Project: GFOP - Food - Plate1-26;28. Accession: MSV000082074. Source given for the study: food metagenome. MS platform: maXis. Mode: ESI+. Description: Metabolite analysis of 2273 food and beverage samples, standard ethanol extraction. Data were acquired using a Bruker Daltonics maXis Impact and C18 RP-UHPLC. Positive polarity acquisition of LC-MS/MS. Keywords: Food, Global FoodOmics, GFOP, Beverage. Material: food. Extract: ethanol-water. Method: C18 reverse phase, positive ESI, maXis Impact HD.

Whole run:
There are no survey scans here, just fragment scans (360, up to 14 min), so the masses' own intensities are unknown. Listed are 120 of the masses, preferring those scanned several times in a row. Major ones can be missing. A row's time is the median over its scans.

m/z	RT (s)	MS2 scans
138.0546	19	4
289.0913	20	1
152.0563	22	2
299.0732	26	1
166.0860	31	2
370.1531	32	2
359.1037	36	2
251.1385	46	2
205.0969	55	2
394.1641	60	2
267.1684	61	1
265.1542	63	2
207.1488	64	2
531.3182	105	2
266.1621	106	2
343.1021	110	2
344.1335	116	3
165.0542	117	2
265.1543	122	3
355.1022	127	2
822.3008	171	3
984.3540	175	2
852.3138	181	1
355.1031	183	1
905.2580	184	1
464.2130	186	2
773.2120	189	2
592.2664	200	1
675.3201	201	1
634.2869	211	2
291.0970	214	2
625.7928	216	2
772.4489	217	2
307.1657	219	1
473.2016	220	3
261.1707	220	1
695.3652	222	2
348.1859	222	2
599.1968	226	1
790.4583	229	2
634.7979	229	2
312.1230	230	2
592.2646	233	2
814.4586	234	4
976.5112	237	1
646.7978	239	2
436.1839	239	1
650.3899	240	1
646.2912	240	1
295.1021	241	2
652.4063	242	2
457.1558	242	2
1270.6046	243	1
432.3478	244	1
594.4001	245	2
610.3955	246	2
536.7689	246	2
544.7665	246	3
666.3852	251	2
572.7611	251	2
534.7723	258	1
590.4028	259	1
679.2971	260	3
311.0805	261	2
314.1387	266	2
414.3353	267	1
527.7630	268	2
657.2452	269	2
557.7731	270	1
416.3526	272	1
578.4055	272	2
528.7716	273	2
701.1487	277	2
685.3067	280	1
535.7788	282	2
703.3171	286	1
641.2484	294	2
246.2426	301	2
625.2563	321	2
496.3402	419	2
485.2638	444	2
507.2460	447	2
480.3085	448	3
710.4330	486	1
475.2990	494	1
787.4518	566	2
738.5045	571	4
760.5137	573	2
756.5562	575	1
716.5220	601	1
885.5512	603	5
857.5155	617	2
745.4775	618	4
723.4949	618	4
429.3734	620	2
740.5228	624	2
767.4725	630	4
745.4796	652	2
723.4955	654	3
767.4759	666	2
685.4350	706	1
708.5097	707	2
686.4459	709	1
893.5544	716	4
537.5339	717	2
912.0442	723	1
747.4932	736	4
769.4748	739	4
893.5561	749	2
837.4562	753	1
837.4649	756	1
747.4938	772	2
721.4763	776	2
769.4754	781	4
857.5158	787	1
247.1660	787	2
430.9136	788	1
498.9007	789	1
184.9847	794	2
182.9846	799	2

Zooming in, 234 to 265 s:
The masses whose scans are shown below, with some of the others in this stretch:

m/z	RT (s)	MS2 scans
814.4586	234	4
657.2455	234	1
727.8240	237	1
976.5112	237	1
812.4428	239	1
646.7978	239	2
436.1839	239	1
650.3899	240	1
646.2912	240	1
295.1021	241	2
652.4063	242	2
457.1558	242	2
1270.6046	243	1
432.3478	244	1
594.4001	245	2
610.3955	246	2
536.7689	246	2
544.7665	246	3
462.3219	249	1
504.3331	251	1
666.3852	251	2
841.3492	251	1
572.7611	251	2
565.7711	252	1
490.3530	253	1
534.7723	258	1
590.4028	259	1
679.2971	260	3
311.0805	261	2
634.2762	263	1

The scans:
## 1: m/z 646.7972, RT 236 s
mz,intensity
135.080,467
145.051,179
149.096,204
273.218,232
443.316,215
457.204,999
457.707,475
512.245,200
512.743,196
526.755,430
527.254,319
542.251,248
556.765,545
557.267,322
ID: Small ions: 149.096 C10H13O+, 135.080 C9H11O+. No confident formula. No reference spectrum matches.

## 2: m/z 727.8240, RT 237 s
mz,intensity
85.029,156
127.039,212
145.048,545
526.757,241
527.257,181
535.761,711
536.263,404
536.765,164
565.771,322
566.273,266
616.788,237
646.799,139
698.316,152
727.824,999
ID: Mass differences fit C6H10O5 to 565.771. No confident formula. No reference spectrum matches.

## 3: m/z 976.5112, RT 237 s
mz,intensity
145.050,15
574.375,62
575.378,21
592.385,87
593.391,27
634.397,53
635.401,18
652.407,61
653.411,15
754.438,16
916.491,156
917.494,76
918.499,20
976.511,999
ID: Mass differences fit C2H4O2 to 916.491, C12H20O10 to 652.407. No confident formula. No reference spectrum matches.

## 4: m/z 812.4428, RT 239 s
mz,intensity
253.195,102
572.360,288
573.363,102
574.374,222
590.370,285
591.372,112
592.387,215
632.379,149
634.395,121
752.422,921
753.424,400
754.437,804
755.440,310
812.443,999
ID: Mass differences fit C2H4O2 to 752.422, C6H12O6 to 632.379. No confident formula. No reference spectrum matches.

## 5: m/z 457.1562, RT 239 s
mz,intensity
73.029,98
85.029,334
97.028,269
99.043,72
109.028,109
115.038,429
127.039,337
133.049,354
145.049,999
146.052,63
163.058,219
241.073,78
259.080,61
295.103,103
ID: Composition C17H29O14+; not identified further. (p = 0.97).
Assigned peaks:
m/z 85.029 C4H5O2+
m/z 97.028 C5H5O2+
m/z 99.043 C5H7O2+
m/z 109.028 C6H5O2+
m/z 115.038 C5H7O3+
m/z 127.039 C6H7O3+
m/z 133.049 C5H9O4+
m/z 145.049 C6H9O4+
m/z 259.080 C11H15O7+

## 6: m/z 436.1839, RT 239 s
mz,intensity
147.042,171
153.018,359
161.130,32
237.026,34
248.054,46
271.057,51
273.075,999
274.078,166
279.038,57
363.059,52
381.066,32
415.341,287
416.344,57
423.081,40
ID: Tentatively Thr-Phe-Phe, CC(O)C(N)C(=O)NC(Cc1ccccc1)C(=O)NC(Cc1ccccc1)C(=O)O or a related isomer (C22H27N3O5, [M+Na]+). Another ion of the same compound would help confirm this. (p = 0.54).
Assigned peaks:
m/z 153.018 C7H5O4+
m/z 248.054 C12H10NO5+
m/z 271.057 C13H12NaO5+
m/z 273.075 C15H13O5+
m/z 279.038 C13H8N2NaO4+

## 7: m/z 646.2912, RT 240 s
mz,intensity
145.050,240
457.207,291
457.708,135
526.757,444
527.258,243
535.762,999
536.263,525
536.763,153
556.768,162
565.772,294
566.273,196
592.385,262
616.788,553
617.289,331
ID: No confident formula. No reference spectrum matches.

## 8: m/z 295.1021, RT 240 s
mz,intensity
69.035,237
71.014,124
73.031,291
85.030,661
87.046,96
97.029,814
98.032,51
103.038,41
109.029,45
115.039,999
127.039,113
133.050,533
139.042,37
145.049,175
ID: Mass differences fit C6H10O5 to 133.050, C6H12O6 to 115.039. Small ions: 127.039 C6H7O3+, 115.039 C5H7O3+, 97.029 C5H5O2+. No confident formula. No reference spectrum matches.

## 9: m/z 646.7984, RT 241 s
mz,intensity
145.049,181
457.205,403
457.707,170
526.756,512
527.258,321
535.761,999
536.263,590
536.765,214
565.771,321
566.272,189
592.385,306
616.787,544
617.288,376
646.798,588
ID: Mass differences fit CH2O to 616.787. No confident formula. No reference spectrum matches.

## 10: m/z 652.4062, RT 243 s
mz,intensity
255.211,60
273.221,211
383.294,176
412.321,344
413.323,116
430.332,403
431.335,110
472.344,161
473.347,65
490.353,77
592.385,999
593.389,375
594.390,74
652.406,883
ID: Ion C35H58NO10+, likely [M+H]+ of C35H57NO10; structure open. (p = 0.95). Class: Steroids and steroid derivatives.
Assigned peaks:
m/z 255.211 C19H27+
m/z 273.221 C19H29O+
m/z 383.294 C26H39O2+
m/z 412.321 C27H42NO2+
m/z 430.332 C27H44NO3+
m/z 490.353 C29H48NO5+
m/z 592.385 C33H54NO8+
m/z 652.406 C35H58NO10+ precursor
Structure candidates for C35H57NO10 [M+H]+, most likely first:
15% CC(=O)OC1CC(CO)CNC12OC1CC3C4CCC5CC(OC6OC(CO)C(O)C(O)C6O)CCC5(C)C4CCC3(C)C1C2C (in silico)
85% other

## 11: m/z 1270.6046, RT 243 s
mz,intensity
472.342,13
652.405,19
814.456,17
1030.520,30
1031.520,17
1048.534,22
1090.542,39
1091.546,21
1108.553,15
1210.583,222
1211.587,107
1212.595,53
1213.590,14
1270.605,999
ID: Ion C58H96NO29+, likely [M+H]+ of C58H95NO29; structure open. (p = 0.89). Class: Steroids and steroid derivatives.
Assigned peaks:
m/z 472.342 C29H46NO4+
m/z 814.456 C41H68NO15+
m/z 1031.520 C47H83O24+
m/z 1090.542 C52H84NO23+
m/z 1091.546 C49H87O26+
m/z 1108.553 C52H86NO24+
m/z 1210.583 C56H92NO27+
m/z 1212.595 C56H94NO27+
m/z 1270.605 C58H96NO29+ precursor
Structure candidates for C58H95NO29 [M+H]+, most likely first:
47% Esculeoside A, CC(=O)OC1CC(COC2OC(CO)C(O)C(O)C2O)CNC12OC1CC3C4CCC5CC(OC6OC(CO)C(OC7OC(CO)C(O)C(OC8OCC(O)C(O)C8O)C7OC7OC(CO)C(O)C(O)C7O)C(O)C6O)CCC5(C)C4CCC3(C)C1C2C
9% CC(=O)OC1C(OC2OC(CO)C(O)C(O)C2O)C(C)CNC12OC1CC3C4CCC5CC(OC6OC(CO)C(OC7OC(CO)C(O)C(OC8OCC(O)C(O)C8O)C7OC7OC(CO)C(O)C(O)C7O)C(O)C6O)CCC5(C)C4CCC3(C)C1C2C
9% CC(=O)OC1CC(COC2OC(CO)C(O)C(O)C2O)CNC12OC1CC3C4CCC5CC(OC6OC(CO)C(OC7OC(CO)C(OC8OCC(O)C(O)C8O)C(O)C7OC7OC(CO)C(O)C(O)C7O)C(O)C6O)CCC5(C)C4CCC3(C)C1C2C
6% CC(=O)OC1CC(COC2OC(CO)C(O)C(O)C2O)CNC12OC1CC3C4CCC5CC(OC6OC(CO)C(OC7OC(CO)C(O)C(O)C7OC7OC(CO)C(O)C(OC8OCC(O)C(O)C8O)C7O)C(O)C6O)CCC5(C)C4CCC3(C)C1C2C
29% other

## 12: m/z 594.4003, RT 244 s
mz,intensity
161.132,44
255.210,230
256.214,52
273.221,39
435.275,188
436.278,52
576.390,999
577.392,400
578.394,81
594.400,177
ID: Ion C33H56NO8+, likely [M+H]+ of C33H55NO8; structure open. (p = 0.94). Class: Steroids and steroid derivatives.
Assigned peaks:
m/z 161.132 C12H17+
m/z 255.210 C19H27+
m/z 435.275 C25H39O6+
m/z 576.390 C33H54NO7+
m/z 594.400 C33H56NO8+ precursor
Structure candidates for C33H55NO8 [M+H]+, most likely first:
18% CC1CNC2(OC3CC4C5CCC6CC(OC7OC(CO)C(O)C(O)C7O)CCC6(C)C5CCC4(C)C3C2C)C(O)C1 (in silico)
82% other

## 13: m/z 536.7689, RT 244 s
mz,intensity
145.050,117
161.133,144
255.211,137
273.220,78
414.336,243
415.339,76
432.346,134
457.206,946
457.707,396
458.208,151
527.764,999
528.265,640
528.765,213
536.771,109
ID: Small ions: 161.133 C12H17+. No confident formula. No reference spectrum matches.

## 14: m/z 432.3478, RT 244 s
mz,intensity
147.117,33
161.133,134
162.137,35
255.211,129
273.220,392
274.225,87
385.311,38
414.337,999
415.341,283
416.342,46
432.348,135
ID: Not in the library, but it fragments like 22,26-Imino-5alpha-cholestan-3beta,16beta-diol (CC1CCC(C(C)C2C(O)CC3C4CCC5CC(O)CCC5(C)C4CCC32C)NC1) offset by +13.9793 = +O -H2. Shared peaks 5, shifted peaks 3. That gives C27H45NO3 ([M+H]+). The scaffold is a hypothesis.
Assigned peaks:
m/z 161.133 C12H17+
m/z 255.211 C19H27+
m/z 273.220 C19H29O+
m/z 414.337 C27H44NO2+
m/z 432.348 C27H46NO3+ precursor

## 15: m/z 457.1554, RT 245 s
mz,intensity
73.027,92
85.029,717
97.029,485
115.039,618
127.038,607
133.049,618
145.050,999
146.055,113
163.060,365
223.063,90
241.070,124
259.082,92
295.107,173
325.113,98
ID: Composition C17H29O14+; not identified further. (p = 0.97). Class: Organooxygen compounds.
Assigned peaks:
m/z 73.027 C3H5O2+
m/z 85.029 C4H5O2+
m/z 97.029 C5H5O2+
m/z 115.039 C5H7O3+
m/z 127.038 C6H7O3+
m/z 133.049 C5H9O4+
m/z 163.060 C6H11O5+
m/z 241.070 C11H13O6+
m/z 259.082 C11H15O7+
m/z 325.113 C12H21O10+

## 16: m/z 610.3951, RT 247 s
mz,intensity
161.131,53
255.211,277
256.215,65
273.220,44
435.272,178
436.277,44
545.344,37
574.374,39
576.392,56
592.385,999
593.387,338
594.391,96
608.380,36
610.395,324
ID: Ion C33H56NO9+, likely [M+H]+ of C33H55NO9; structure open. (p = 0.95). Class: Steroids and steroid derivatives.
Assigned peaks:
m/z 255.211 C19H27+
m/z 273.220 C19H29O+
m/z 435.272 C25H39O6+
m/z 592.385 C33H54NO8+
m/z 610.395 C33H56NO9+ precursor
Structure candidates for C33H55NO9 [M+H]+, most likely first:
18% CC1C2C(CC3C4CCC5CC(OC6OC(CO)C(O)C(O)C6O)CCC5(C)C4CCC32C)OC12NCC(CO)CC2O (in silico)
82% other

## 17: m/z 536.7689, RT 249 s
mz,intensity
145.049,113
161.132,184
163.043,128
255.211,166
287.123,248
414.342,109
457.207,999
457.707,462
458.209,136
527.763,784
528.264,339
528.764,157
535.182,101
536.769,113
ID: Small ions: 161.132 C12H17+. No confident formula. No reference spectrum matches.

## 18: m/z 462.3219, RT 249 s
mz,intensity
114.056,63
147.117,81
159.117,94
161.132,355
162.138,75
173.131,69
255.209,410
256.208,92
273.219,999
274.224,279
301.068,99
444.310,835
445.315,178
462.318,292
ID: Mass differences fit H2O to 444.310. Small ions: 173.131 C13H17+, 161.132 C12H17+, 159.117 C12H15+, 147.117 C11H15+. No confident formula. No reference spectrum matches.

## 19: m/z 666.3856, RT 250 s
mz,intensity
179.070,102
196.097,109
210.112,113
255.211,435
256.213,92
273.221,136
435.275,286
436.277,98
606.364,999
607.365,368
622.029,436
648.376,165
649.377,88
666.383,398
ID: Ion formula probably C35H56NO11+. (p = 0.59).
Assigned peaks:
m/z 179.070 C10H11O3+
m/z 196.097 C10H14NO3+
m/z 210.112 C11H16NO3+
m/z 255.211 C19H27+
m/z 273.221 C19H29O+
m/z 435.275 C25H39O6+
m/z 606.364 C33H52NO9+
m/z 648.376 C35H54NO10+
m/z 666.383 C35H56NO11+ precursor
Structure candidates for C35H55NO11 [M+H]+, most likely first:
11% CC(=O)OC1CC(C(=O)O)CNC12OC1CC3C4CCC5CC(OC6OC(CO)C(O)C(O)C6O)CCC5(C)C4CCC3(C)C1C2C (in silico)
89% other

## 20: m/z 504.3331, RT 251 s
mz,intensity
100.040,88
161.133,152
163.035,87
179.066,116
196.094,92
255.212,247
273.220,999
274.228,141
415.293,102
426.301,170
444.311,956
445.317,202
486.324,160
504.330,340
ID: Ion C29H46NO6+, likely [M+H]+ of C29H45NO6; structure open. (p = 0.94). Class: Steroids and steroid derivatives.
Assigned peaks:
m/z 100.040 C4H6NO2+
m/z 161.133 C12H17+
m/z 273.220 C19H29O+
m/z 274.228 C19H30O+•
m/z 426.301 C27H40NO3+
m/z 444.311 C27H42NO4+
m/z 504.330 C29H46NO6+ precursor
Structure candidates for C29H45NO6 [M+H]+, most likely first:
11% CC(=O)OC1CC(C(=O)O)CNC12OC1CC3C4CCC5CC(O)CCC5(C)C4CCC3(C)C1C2C (in silico)
89% other

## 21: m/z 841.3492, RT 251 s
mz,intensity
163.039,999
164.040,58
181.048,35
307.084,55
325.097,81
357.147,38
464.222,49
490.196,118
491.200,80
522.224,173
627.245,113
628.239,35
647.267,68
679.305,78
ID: Ion formula probably C41H53N4O15+. This scan alone may not settle the call. (p = 0.69).
Assigned peaks:
m/z 163.039 C9H7O3+
m/z 490.196 C27H28N3O6+
m/z 491.200 C24H31N2O9+
Structure candidates for C41H52N4O15 [M+H]+, most likely first:
17% COC(=O)C1C(=O)c2c([nH]c(Cc3[nH]c(C=O)c(C)c3CCOC3OC(CO)C(O)C(O)C3O)c2C)C1c1[nH]c(CC2NC(=O)C(C(O)CO)=C2C)c(C)c1CCC(=O)O
83% other

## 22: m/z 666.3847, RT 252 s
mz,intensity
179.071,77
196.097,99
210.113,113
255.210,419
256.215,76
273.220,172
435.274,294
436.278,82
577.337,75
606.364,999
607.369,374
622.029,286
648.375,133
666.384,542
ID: Ion formula probably C35H56NO11+. (p = 0.59).
Assigned peaks:
m/z 196.097 C10H14NO3+
m/z 210.113 C11H16NO3+
m/z 255.210 C19H27+
m/z 273.220 C19H29O+
m/z 435.274 C25H39O6+
m/z 577.337 C32H49O9+
m/z 606.364 C33H52NO9+
m/z 648.375 C35H54NO10+
m/z 666.384 C35H56NO11+ precursor
Structure candidates for C35H55NO11 [M+H]+, most likely first:
11% CC(=O)OC1CC(C(=O)O)CNC12OC1CC3C4CCC5CC(OC6OC(CO)C(O)C(O)C6O)CCC5(C)C4CCC3(C)C1C2C (in silico)
89% other

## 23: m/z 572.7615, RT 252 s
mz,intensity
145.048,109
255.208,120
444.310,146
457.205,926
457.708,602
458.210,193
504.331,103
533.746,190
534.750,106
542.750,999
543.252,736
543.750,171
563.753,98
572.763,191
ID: Mass differences fit CH2O to 542.750. No confident formula. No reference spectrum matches.

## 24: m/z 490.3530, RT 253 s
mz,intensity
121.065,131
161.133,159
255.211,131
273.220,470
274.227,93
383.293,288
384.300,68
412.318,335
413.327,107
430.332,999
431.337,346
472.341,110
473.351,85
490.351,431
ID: Ion C29H48NO5+, likely [M+H]+ of C29H47NO5; structure open. (p = 0.94). Class: Steroids and steroid derivatives.
Assigned peaks:
m/z 121.065 C8H9O+
m/z 255.211 C19H27+
m/z 273.220 C19H29O+
m/z 383.293 C26H39O2+
m/z 412.318 C27H42NO2+
m/z 413.327 C24H45O5+
m/z 430.332 C27H44NO3+
m/z 472.341 C29H46NO4+
m/z 490.351 C29H48NO5+ precursor
Structure candidates for C29H47NO5 [M+H]+, most likely first:
15% CC(=O)OC1CC(CO)CNC12OC1CC3C4CCC5CC(O)CCC5(C)C4CCC3(C)C1C2C (in silico)
3% CC(=O)OC1CCC2(C)C(CCC3C2CCC2(C)C3CC3OC4(NCC(CO)CC4O)C(C)C32)C1 (in silico)
82% other

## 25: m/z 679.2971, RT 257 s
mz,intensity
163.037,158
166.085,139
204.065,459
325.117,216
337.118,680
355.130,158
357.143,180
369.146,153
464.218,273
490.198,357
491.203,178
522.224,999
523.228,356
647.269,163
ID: Tentatively Hv-NCC-1, COC(=O)C1C(=O)c2c([nH]c(Cc3[nH]c(C=O)c(C)c3CCO)c2C)C1c1[nH]c(CC2NC(=O)C(C(O)CO)=C2C)c(C)c1CCC(=O)O (C35H42N4O10, [M+H]+). (p = 0.65). Class: Tetrapyrroles and derivatives.
Assigned peaks:
m/z 163.037 C7H5N3O2+•
m/z 204.065 C11H10NO3+
m/z 325.117 C18H17N2O4+
m/z 337.118 C19H17N2O4+
m/z 357.143 C19H21N2O5+
m/z 647.269 C34H39N4O9+
Structure candidates for C35H42N4O10 [M+H]+, most likely first:
65% Hv-NCC-1, COC(=O)C1C(=O)c2c([nH]c(Cc3[nH]c(C=O)c(C)c3CCO)c2C)C1c1[nH]c(CC2NC(=O)C(C(O)CO)=C2C)c(C)c1CCC(=O)O
35% other

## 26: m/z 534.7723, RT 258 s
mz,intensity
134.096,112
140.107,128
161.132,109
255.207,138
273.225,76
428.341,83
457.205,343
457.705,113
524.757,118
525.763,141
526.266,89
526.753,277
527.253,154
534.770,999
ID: Small ions: 161.132 C12H17+, 134.096 C9H12N+. No confident formula. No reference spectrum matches.

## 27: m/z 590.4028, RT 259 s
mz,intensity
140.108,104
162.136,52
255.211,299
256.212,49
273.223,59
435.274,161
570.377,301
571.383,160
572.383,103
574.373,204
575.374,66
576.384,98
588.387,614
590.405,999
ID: Ion C34H56NO7+, likely [M+H]+ of C34H55NO7; structure open.

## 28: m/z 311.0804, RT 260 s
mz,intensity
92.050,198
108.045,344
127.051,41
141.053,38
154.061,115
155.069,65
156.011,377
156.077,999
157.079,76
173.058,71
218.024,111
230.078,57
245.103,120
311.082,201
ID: [M+H]+ of C12H14N4O4S, probably Sulfadimethoxine, COc1cc(NS(=O)(=O)c2ccc(N)cc2)nc(OC)n1. (p = 0.79). Class: Benzene and substituted derivatives.
Assigned peaks:
m/z 92.050 C6H6N+
m/z 108.045 C6H6NO+
m/z 127.051 C5H7N2O2+
m/z 154.061 C6H8N3O2+
m/z 155.069 C8H11O3+
m/z 156.011 C6H6NO2S+
m/z 156.077 C6H10N3O2+
m/z 218.024 C6H8N3O4S+
m/z 245.103 C12H13N4O2+
m/z 311.082 C12H15N4O4S+ precursor
Structure candidates for C12H14N4O4S [M+H]+, most likely first:
79% Sulfadimethoxine, COc1cc(NS(=O)(=O)c2ccc(N)cc2)nc(OC)n1
9% sulphamoprine, COc1cc(OC)nc(NS(=O)(=O)c2ccc(N)cc2)n1
5% Sulfadoxine, COc1ncnc(NS(=O)(=O)c2ccc(N)cc2)c1OC
7% other

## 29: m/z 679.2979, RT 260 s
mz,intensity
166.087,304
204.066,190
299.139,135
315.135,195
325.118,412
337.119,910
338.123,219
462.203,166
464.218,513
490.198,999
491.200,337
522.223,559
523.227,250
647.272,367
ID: Tentatively Hv-NCC-1, COC(=O)C1C(=O)c2c([nH]c(Cc3[nH]c(C=O)c(C)c3CCO)c2C)C1c1[nH]c(CC2NC(=O)C(C(O)CO)=C2C)c(C)c1CCC(=O)O (C35H42N4O10, [M+H]+). (p = 0.69). Class: Tetrapyrroles and derivatives.
Assigned peaks:
m/z 204.066 C11H10NO3+
m/z 299.139 C17H19N2O3+
m/z 315.135 C17H19N2O4+
m/z 325.118 C18H17N2O4+
m/z 337.119 C19H17N2O4+
m/z 464.218 C26H30N3O5+
m/z 522.223 C28H32N3O7+
m/z 647.272 C34H39N4O9+
Structure candidates for C35H42N4O10 [M+H]+, most likely first:
69% Hv-NCC-1, COC(=O)C1C(=O)c2c([nH]c(Cc3[nH]c(C=O)c(C)c3CCO)c2C)C1c1[nH]c(CC2NC(=O)C(C(O)CO)=C2C)c(C)c1CCC(=O)O
31% other

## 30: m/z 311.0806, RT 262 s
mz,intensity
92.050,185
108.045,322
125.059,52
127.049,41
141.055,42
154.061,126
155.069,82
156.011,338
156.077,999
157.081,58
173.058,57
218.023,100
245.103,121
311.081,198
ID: [M+H]+ of C12H14N4O4S, probably Sulfadimethoxine, COc1cc(NS(=O)(=O)c2ccc(N)cc2)nc(OC)n1. (p = 0.78).
Assigned peaks:
m/z 92.050 C6H6N+
m/z 108.045 C6H6NO+
m/z 125.059 C7H9O2+
m/z 127.049 C5H7N2O2+
m/z 141.055 C7H9O3+
m/z 154.061 C6H8N3O2+
m/z 155.069 C8H11O3+
m/z 156.011 C6H6NO2S+
m/z 156.077 C6H10N3O2+
m/z 218.023 C6H8N3O4S+
m/z 245.103 C12H13N4O2+
m/z 311.081 C12H15N4O4S+ precursor
Structure candidates for C12H14N4O4S [M+H]+, most likely first:
78% Sulfadimethoxine, COc1cc(NS(=O)(=O)c2ccc(N)cc2)nc(OC)n1
9% sulphamoprine, COc1cc(OC)nc(NS(=O)(=O)c2ccc(N)cc2)n1
5% Sulfadoxine, COc1ncnc(NS(=O)(=O)c2ccc(N)cc2)c1OC
8% other

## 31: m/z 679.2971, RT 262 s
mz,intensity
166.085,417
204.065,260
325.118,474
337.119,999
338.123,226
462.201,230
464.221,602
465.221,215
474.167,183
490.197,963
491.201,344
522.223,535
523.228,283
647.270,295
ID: Tentatively Hv-NCC-1, COC(=O)C1C(=O)c2c([nH]c(Cc3[nH]c(C=O)c(C)c3CCO)c2C)C1c1[nH]c(CC2NC(=O)C(C(O)CO)=C2C)c(C)c1CCC(=O)O (C35H42N4O10, [M+H]+). (p = 0.67). Class: Tetrapyrroles and derivatives.
Assigned peaks:
m/z 166.085 C9H12NO2+
m/z 204.065 C11H10NO3+
m/z 325.118 C18H17N2O4+
m/z 337.119 C19H17N2O4+
m/z 462.201 C26H28N3O5+
m/z 465.221 C23H33N2O8+
m/z 490.197 C27H28N3O6+
m/z 522.223 C28H32N3O7+
m/z 523.228 C25H35N2O10+
m/z 647.270 C34H39N4O9+
Structure candidates for C35H42N4O10 [M+H]+, most likely first:
67% Hv-NCC-1, COC(=O)C1C(=O)c2c([nH]c(Cc3[nH]c(C=O)c(C)c3CCO)c2C)C1c1[nH]c(CC2NC(=O)C(C(O)CO)=C2C)c(C)c1CCC(=O)O
33% other

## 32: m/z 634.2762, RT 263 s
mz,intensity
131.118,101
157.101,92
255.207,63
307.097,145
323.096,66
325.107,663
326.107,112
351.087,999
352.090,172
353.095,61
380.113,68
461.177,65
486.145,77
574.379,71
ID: Ion C34H40N3O9+, likely [M+H]+ of C34H39N3O9; structure open. (p = 0.90).
Assigned peaks:
m/z 131.118 C6H15N2O+
m/z 157.101 C12H13+
m/z 255.207 C14H27N2O2+
m/z 307.097 C19H15O4+
m/z 325.107 C19H17O5+
m/z 326.107 C26H14+•
m/z 351.087 C20H15O6+
m/z 380.113 C21H18NO6+

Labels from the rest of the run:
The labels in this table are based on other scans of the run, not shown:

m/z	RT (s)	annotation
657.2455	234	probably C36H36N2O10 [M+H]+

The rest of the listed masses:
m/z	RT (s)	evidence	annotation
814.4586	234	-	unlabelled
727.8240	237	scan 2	unlabelled
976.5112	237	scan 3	unlabelled
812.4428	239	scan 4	unlabelled
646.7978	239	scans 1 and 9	unlabelled
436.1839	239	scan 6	tentatively Thr-Phe-Phe or an isomer, C22H27N3O5 [M+Na]+
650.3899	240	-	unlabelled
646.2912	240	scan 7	unlabelled
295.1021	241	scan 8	unlabelled
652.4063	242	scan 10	probably C35H57NO10 [M+H]+
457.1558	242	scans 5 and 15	C17H29O14+
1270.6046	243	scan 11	probably C58H95NO29 [M+H]+
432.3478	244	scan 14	probably C27H45NO3 [M+H]+
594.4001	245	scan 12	probably C33H55NO8 [M+H]+
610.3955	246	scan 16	probably C33H55NO9 [M+H]+
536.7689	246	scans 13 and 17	unlabelled
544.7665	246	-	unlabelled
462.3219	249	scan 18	unlabelled
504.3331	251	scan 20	probably C29H45NO6 [M+H]+
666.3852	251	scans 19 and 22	tentatively C35H56NO11+
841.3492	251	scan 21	tentatively C41H53N4O15+
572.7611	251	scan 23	unlabelled
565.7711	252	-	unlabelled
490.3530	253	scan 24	probably C29H47NO5 [M+H]+
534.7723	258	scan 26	unlabelled
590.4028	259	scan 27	probably C34H55NO7 [M+H]+
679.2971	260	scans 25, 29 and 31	tentatively Hv-NCC-1, C35H42N4O10 [M+H]+
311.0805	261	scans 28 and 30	likely Sulfadimethoxine, C12H14N4O4S [M+H]+, often an added standard
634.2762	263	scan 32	probably C34H39N3O9 [M+H]+